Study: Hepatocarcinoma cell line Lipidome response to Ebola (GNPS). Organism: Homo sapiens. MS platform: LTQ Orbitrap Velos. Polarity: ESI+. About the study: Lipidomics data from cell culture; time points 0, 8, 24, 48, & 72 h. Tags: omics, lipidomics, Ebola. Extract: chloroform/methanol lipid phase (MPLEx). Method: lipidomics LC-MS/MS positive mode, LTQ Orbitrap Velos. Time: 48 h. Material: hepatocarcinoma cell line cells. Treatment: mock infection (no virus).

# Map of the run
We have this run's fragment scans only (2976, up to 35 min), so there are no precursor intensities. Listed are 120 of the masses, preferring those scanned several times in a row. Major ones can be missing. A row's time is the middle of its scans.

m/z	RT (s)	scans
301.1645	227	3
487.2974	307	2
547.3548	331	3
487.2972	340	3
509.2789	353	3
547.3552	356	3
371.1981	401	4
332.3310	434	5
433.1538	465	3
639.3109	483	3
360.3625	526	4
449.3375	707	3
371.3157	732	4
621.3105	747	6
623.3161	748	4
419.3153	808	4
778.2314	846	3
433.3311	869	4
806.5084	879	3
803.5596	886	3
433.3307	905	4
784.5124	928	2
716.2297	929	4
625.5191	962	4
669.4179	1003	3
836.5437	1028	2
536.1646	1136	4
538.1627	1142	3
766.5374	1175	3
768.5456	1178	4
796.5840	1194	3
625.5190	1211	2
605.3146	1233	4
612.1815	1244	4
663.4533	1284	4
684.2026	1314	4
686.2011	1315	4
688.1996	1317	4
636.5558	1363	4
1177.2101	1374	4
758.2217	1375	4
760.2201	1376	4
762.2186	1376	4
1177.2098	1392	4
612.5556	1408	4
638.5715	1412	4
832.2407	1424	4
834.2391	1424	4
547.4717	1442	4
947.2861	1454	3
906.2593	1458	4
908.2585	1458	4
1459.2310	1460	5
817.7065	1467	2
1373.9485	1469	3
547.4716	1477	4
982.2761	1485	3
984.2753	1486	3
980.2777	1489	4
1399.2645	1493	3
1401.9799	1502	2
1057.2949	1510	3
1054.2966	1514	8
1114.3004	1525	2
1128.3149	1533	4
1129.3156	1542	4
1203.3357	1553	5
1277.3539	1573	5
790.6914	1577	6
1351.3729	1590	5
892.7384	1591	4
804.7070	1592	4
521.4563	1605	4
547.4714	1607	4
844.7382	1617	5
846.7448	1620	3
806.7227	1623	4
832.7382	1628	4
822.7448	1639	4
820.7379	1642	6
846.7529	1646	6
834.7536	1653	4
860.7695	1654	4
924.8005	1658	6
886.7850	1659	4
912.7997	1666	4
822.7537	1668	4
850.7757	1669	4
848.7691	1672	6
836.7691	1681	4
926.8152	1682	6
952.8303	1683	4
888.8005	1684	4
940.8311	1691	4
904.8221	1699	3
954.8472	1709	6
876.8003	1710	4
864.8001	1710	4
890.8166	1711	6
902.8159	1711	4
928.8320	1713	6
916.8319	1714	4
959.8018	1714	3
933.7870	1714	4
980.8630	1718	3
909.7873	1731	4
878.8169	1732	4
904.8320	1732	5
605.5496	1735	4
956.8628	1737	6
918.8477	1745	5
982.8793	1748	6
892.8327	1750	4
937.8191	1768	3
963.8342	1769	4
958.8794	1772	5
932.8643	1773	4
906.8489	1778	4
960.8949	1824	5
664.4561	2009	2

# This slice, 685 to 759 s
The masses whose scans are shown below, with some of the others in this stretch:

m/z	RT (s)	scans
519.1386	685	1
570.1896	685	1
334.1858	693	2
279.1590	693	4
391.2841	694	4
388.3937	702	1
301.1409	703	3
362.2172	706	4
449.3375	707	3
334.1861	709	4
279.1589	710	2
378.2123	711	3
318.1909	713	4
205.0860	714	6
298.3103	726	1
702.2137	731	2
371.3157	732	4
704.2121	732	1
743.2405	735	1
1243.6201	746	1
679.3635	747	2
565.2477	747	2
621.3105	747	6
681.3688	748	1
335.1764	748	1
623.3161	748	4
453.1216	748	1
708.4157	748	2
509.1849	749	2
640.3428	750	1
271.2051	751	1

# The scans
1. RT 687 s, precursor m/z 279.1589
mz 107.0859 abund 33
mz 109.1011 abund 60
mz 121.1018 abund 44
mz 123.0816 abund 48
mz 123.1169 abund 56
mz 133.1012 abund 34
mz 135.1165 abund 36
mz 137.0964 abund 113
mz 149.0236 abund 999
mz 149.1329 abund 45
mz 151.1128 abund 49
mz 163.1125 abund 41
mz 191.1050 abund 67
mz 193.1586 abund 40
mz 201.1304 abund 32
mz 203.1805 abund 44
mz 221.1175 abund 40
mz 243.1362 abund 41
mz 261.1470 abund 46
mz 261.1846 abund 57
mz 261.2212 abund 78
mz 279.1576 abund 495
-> C16H23O4+; most likely C16H22O4 as [M+H]+. No structure assigned. (p = 0.97). Likely class: Benzene and substituted derivatives.
Fragment ions:
  m/z 279.1576 C16H23O4+ precursor
  m/z 193.1586 C13H21O+ (loss of C3H2O3)
  m/z 163.1125 C11H15O+
  m/z 151.1128 C10H15O+
  m/z 149.1329 C11H17+
  m/z 149.0236 C8H5O3+
  m/z 137.0964 C9H13O+
  m/z 123.1169 C9H15+
  m/z 123.0816 C8H11O+
  m/z 121.1018 C9H13+
  m/z 109.1011 C8H13+

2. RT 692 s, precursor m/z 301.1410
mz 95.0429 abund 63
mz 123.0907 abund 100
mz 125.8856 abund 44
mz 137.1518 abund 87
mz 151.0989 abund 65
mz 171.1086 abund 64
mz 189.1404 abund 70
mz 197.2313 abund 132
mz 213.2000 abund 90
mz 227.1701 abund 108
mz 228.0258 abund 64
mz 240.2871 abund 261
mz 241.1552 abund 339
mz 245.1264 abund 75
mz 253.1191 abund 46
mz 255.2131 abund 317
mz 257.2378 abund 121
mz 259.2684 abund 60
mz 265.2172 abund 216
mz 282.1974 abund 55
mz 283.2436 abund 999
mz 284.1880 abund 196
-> The ion is C16H22NaO4+. This ion alone may not settle the call. Some main peaks are unassigned, so the spectrum may be mixed.

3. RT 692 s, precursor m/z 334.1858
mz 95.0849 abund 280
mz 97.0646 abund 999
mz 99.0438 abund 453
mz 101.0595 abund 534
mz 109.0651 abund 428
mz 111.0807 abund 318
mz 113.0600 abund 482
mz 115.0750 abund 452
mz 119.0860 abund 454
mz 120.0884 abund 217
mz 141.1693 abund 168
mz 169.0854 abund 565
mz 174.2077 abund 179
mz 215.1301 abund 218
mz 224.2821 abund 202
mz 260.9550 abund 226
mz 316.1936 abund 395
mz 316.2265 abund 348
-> Tentative composition C15H28NO7+. A better scan would help confirm this. (p = 0.73).
Fragment ions:
  m/z 215.1301 C14H17NO+•
  m/z 169.0854 C9H13O3+
  m/z 119.0860 C9H11+
  m/z 115.0750 C6H11O2+
  m/z 113.0600 C6H9O2+
  m/z 111.0807 C7H11O+
  m/z 109.0651 C7H9O+
  m/z 101.0595 C5H9O2+
  m/z 99.0438 C5H7O2+
  m/z 97.0646 C6H9O+
  m/z 95.0849 C7H11+

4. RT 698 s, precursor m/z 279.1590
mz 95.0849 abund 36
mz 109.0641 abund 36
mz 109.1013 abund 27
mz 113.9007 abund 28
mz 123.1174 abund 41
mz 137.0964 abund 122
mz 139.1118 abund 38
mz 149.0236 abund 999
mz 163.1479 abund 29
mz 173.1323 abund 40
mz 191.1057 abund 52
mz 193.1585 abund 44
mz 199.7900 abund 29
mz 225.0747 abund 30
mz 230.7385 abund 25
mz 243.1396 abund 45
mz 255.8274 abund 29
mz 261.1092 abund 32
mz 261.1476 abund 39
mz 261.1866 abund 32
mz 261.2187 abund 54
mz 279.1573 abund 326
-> C16H23O4+; most likely C16H22O4 as [M+H]+. No structure assigned. (p = 0.94). Likely class: Benzene and substituted derivatives.
Fragment ions:
  m/z 279.1573 C16H23O4+ precursor
  m/z 193.1585 C13H21O+ (loss of C3H2O3)
  m/z 173.1323 C13H17+
  m/z 149.0236 C8H5O3+
  m/z 137.0964 C9H13O+
  m/z 123.1174 C9H15+

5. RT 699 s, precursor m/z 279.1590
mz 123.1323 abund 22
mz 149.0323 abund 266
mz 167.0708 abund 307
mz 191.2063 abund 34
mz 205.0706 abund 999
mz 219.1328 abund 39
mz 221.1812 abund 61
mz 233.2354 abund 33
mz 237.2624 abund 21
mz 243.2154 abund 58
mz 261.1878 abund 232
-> The ion is C16H23O4+. A better scan would help confirm this. Some main peaks are unassigned, so the spectrum may be mixed.

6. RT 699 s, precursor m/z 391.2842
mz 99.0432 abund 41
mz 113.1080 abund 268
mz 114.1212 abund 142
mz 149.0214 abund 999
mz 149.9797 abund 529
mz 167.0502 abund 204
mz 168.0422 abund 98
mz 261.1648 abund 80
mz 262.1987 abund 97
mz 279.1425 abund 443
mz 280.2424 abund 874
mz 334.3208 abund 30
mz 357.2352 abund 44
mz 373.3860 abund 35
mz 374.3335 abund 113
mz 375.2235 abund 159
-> Tentative composition C24H39O4+. Some main peaks are unassigned, so the spectrum may be mixed.

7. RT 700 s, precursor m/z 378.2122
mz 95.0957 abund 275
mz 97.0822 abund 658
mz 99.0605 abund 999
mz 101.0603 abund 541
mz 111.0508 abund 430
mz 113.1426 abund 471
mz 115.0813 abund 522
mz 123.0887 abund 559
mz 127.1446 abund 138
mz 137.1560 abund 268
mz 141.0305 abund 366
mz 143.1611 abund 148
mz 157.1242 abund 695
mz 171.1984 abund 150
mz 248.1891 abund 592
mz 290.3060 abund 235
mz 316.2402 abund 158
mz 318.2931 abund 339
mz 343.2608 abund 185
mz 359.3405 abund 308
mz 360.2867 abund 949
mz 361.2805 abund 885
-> By mass alone: 101.0603 C5H9O2+. No formula scored well. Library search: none.

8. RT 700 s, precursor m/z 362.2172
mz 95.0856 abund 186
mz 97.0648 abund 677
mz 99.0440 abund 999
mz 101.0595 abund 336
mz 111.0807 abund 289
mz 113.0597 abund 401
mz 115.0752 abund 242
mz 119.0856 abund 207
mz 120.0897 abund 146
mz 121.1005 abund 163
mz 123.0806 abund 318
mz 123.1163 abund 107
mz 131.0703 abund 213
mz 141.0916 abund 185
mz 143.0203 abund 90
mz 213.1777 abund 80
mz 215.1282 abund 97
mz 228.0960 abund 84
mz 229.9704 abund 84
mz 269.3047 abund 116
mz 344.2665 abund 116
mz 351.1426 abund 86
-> C17H32NO7+; most likely C17H28O7 as [M+NH4]+. No structure assigned. (p = 0.77).
Fragment ions:
  m/z 215.1282 C11H19O4+
  m/z 141.0916 C8H13O2+
  m/z 131.0703 C6H11O3+
  m/z 123.1163 C9H15+
  m/z 123.0806 C8H11O+
  m/z 121.1005 C9H13+
  m/z 119.0856 C9H11+
  m/z 115.0752 C6H11O2+
  m/z 113.0597 C6H9O2+
  m/z 111.0807 C7H11O+
  m/z 101.0595 C5H9O2+
  m/z 99.0440 C5H7O2+
  m/z 97.0648 C6H9O+
  m/z 95.0856 C7H11+

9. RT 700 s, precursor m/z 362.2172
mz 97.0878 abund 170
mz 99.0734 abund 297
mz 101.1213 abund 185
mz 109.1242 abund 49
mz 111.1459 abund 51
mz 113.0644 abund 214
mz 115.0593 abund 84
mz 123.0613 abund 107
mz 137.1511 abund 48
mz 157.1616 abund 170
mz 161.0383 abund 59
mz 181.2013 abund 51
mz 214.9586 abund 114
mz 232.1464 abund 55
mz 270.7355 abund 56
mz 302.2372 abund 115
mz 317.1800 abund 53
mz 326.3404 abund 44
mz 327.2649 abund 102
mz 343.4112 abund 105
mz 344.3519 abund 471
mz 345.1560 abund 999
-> The ion is C17H32NO7+. A better scan would help confirm this. Some main peaks are unassigned, so the spectrum may be mixed.

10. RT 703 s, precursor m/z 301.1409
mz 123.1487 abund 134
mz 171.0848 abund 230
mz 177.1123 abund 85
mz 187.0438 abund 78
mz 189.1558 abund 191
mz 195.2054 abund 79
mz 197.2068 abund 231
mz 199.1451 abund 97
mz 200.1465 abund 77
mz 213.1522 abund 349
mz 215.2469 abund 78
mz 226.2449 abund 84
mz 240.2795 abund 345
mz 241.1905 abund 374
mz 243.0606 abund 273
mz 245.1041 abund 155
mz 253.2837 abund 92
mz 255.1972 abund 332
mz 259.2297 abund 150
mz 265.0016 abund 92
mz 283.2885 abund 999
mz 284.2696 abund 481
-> Tentative composition C16H22NaO4+. Some main peaks are unassigned, so the spectrum may be mixed.

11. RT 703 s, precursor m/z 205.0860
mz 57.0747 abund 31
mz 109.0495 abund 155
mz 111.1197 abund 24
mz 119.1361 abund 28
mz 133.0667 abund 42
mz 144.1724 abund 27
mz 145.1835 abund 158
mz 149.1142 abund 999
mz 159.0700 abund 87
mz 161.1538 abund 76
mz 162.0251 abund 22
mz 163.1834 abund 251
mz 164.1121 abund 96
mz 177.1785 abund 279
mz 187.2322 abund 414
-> Tentative composition C12H13O3+. A better scan would help confirm this. Some main peaks are unassigned, so the spectrum may be mixed.

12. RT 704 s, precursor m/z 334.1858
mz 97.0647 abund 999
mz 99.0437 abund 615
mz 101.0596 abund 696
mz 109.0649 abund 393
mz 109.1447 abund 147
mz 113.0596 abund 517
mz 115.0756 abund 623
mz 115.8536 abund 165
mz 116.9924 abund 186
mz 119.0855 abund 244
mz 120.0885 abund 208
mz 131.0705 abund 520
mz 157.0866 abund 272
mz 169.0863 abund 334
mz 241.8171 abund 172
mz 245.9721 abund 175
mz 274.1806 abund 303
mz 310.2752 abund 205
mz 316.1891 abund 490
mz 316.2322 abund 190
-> C15H28NO7+; most likely C15H24O7 as [M+NH4]+. No structure assigned. A better scan would help confirm this. (p = 0.75).
Fragment ions:
  m/z 169.0863 C9H13O3+
  m/z 157.0866 C8H13O3+
  m/z 131.0705 C6H11O3+
  m/z 119.0855 C9H11+
  m/z 115.0756 C6H11O2+
  m/z 113.0596 C6H9O2+
  m/z 109.0649 C7H9O+
  m/z 101.0596 C5H9O2+
  m/z 99.0437 C5H7O2+
  m/z 97.0647 C6H9O+

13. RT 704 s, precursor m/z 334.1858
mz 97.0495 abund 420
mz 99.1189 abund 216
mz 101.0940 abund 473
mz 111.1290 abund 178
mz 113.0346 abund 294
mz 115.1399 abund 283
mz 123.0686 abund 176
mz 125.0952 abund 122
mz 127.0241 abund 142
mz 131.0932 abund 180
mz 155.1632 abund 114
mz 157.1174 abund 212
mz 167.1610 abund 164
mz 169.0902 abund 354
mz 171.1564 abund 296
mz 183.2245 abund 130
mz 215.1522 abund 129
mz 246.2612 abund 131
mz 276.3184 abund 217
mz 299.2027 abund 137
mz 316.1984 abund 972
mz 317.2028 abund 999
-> The ion is C15H28NO7+. A better scan would help confirm this. Some main peaks are unassigned, so the spectrum may be mixed.

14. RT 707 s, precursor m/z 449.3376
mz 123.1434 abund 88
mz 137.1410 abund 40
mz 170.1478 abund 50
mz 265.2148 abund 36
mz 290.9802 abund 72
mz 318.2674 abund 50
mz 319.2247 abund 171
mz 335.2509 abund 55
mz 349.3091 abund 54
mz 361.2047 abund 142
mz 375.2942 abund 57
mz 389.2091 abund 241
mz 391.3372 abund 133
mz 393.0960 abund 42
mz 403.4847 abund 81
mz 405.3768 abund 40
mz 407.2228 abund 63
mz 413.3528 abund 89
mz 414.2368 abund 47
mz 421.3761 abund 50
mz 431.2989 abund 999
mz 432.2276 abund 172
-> Tentative composition C26H45N2O4+. A better scan would help confirm this.

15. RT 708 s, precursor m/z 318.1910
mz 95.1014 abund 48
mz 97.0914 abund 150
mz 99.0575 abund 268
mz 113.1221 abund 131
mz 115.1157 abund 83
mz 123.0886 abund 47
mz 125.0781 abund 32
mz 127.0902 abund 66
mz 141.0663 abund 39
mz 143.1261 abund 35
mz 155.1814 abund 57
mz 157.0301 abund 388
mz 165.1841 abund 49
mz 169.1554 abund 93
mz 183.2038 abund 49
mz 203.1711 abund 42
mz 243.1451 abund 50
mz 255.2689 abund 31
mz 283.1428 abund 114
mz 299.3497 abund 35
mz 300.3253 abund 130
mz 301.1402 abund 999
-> The ion is C15H28NO6+. A better scan would help confirm this. Some main peaks are unassigned, so the spectrum may be mixed.

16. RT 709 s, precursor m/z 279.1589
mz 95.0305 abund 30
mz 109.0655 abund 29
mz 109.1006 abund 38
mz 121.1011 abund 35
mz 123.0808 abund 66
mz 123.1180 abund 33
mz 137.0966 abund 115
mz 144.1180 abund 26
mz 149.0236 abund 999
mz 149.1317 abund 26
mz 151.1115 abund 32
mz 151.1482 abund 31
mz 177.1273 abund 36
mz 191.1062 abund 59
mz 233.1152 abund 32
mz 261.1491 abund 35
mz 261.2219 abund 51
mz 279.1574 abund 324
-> C16H23O4+; most likely C16H22O4 as [M+H]+. No structure assigned. (p = 0.94). Likely class: Benzene and substituted derivatives.
Fragment ions:
  m/z 279.1574 C16H23O4+ precursor
  m/z 191.1062 C12H15O2+ (loss of C4H8O2)
  m/z 149.0236 C8H5O3+
  m/z 137.0966 C9H13O+
  m/z 123.0808 C8H11O+

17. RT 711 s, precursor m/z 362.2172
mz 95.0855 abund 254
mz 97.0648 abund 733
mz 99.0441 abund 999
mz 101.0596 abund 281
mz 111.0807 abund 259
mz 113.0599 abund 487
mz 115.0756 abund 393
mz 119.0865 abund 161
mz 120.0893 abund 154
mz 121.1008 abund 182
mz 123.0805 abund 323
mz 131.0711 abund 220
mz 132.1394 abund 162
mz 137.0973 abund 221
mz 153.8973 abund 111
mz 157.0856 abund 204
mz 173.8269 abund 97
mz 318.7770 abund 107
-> C17H32NO7+; most likely C17H28O7 as [M+NH4]+. No structure assigned. (p = 0.79).
Fragment ions:
  m/z 157.0856 C8H13O3+
  m/z 137.0973 C9H13O+
  m/z 131.0711 C6H11O3+
  m/z 123.0805 C8H11O+
  m/z 121.1008 C9H13+
  m/z 119.0865 C9H11+
  m/z 115.0756 C6H11O2+
  m/z 113.0599 C6H9O2+
  m/z 111.0807 C7H11O+
  m/z 101.0596 C5H9O2+
  m/z 99.0441 C5H7O2+
  m/z 97.0648 C6H9O+
  m/z 95.0855 C7H11+

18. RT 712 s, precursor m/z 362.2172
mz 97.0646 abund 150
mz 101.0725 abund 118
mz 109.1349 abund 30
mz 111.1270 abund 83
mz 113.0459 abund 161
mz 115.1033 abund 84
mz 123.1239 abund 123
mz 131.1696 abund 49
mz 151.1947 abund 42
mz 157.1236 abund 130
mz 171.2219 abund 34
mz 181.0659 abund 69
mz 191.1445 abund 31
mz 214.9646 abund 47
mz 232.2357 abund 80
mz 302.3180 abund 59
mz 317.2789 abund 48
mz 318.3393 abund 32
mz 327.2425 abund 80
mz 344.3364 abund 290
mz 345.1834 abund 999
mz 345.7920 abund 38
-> Tentative composition C17H32NO7+. A better scan would help confirm this. Some main peaks are unassigned, so the spectrum may be mixed.

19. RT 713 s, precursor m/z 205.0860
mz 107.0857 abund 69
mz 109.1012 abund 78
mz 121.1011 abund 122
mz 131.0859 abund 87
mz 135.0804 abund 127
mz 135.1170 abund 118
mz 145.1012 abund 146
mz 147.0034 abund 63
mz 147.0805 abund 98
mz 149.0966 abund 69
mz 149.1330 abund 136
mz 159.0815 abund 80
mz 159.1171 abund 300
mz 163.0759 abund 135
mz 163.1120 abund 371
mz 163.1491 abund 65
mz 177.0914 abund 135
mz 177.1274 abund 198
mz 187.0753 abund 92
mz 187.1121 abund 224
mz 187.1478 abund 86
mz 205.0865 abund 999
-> Tentative composition C12H13O3+. A better scan would help confirm this.

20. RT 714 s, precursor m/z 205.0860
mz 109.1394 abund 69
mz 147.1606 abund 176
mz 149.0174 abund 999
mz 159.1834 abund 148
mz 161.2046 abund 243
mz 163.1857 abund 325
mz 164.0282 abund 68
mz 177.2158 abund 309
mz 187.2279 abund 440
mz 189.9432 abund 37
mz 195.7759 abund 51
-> Tentative composition C12H13O3+. A better scan would help confirm this. Some main peaks are unassigned, so the spectrum may be mixed.

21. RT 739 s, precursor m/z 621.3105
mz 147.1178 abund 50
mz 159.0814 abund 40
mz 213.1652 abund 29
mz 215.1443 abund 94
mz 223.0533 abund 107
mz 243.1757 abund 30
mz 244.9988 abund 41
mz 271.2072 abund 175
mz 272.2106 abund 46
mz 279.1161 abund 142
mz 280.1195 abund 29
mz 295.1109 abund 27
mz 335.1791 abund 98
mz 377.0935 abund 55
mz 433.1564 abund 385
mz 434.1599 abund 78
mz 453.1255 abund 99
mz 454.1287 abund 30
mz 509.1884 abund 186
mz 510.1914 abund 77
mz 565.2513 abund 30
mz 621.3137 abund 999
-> C33H51O7P2+; most likely C33H50O7P2 as [M+H]+. No structure assigned.

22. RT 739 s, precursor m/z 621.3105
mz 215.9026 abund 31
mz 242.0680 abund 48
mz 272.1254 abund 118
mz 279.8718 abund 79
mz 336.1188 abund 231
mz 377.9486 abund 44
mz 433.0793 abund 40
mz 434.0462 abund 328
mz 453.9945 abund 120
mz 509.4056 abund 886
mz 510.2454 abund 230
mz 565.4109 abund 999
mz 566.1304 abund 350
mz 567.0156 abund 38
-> The ion is C33H51O7P2+. A better scan would help confirm this. Some main peaks are unassigned, so the spectrum may be mixed.

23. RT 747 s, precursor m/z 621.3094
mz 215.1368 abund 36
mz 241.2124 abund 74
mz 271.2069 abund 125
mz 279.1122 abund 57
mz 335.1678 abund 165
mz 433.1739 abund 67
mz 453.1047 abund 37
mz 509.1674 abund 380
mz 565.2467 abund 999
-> C33H51O7P2+; most likely C33H50O7P2 as [M+H]+. No structure assigned. (p = 0.89). Likely class: Benzene and substituted derivatives. A better scan would help confirm this.
Chance of each structure for C33H50O7P2 [M+H]+:
  CC(C)(C)c1ccc(OP2OCC3(CO2)COP(=O)(Oc2ccc(C(C)(C)C)cc2C(C)(C)C)OC3)c(C(C)(C)C)c1, p=29%
  CC(C)(C)c1ccc(OP2(=O)OCC3(CO2)COP(=O)(c2ccc(C(C)(C)C)cc2C(C)(C)C)OC3)c(C(C)(C)C)c1 (in silico), p=3%
  not listed, p=68%
Fragment ions:
  m/z 565.2467 C29H43O7P2+ (loss of C4H8)
  m/z 279.1122 C8H25O6P2+
  m/z 271.2069 C19H27O+

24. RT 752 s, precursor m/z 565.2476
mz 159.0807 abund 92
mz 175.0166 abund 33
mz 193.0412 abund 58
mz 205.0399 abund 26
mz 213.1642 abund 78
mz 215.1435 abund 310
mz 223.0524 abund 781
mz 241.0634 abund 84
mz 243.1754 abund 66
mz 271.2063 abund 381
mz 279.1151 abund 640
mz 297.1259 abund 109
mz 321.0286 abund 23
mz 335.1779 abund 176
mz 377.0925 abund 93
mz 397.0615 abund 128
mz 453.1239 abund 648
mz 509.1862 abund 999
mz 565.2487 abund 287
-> Tentative composition C29H43O7P2+. (p = 0.58).
Fragment ions:
  m/z 565.2487 C29H43O7P2+ precursor
  m/z 509.1862 C25H35O7P2+ (loss of C4H8)
  m/z 453.1239 C21H27O7P2+
  m/z 397.0615 C17H19O7P2+
  m/z 377.0925 C15H23O7P2+
  m/z 335.1779 C19H28O3P+
  m/z 297.1259 C15H22O4P+
  m/z 279.1151 C15H20O3P+
  m/z 271.2063 C19H27O+
  m/z 243.1754 C17H23O+
  m/z 241.0634 C11H14O4P+
  m/z 223.0524 C11H12O3P+
  m/z 215.1435 C15H19O+
  m/z 213.1642 C16H21+
  m/z 159.0807 C11H11O+

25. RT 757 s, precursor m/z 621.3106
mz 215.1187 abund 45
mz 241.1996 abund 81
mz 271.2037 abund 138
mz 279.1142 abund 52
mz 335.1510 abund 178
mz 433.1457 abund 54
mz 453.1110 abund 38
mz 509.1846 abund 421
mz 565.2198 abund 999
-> The ion is C33H51O7P2+. A better scan would help confirm this. Some main peaks are unassigned, so the spectrum may be mixed.

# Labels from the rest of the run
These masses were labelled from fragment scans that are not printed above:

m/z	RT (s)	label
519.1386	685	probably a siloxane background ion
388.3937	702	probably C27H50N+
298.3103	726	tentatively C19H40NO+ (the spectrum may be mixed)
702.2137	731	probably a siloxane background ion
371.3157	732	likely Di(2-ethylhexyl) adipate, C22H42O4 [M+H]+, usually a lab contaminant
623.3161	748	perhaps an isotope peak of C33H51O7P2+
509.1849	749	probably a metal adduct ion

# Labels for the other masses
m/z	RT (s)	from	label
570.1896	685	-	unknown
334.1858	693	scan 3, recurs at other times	tentatively C15H28NO7+ (perhaps background, or a peak's tail)
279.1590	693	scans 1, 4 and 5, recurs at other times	probably C16H22O4 [M+H]+ (perhaps background, or a peak's tail)
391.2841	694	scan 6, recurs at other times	tentatively C24H39O4+ (the spectrum may be mixed) (perhaps background, or a peak's tail)
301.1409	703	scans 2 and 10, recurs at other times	probably C16H22NaO4+ (the spectrum may be mixed) (perhaps background, or a peak's tail)
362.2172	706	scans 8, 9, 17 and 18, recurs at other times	probably C17H28O7 [M+NH4]+ (perhaps background, or a peak's tail)
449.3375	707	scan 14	tentatively C26H45N2O4+
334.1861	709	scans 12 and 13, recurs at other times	probably C15H24O7 [M+NH4]+ (perhaps background, or a peak's tail)
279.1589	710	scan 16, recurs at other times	probably C16H22O4 [M+H]+ (perhaps background, or a peak's tail)
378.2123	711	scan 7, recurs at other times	unknown (perhaps background, or a peak's tail)
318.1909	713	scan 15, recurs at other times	probably C15H28NO6+ (the spectrum may be mixed) (perhaps background, or a peak's tail)
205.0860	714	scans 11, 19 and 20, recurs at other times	tentatively C12H13O3+ (the spectrum may be mixed) (perhaps background, or a peak's tail)
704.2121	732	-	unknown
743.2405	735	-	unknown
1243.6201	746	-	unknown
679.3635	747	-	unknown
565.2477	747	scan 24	tentatively C29H43O7P2+
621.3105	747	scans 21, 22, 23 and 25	probably C33H50O7P2 [M+H]+
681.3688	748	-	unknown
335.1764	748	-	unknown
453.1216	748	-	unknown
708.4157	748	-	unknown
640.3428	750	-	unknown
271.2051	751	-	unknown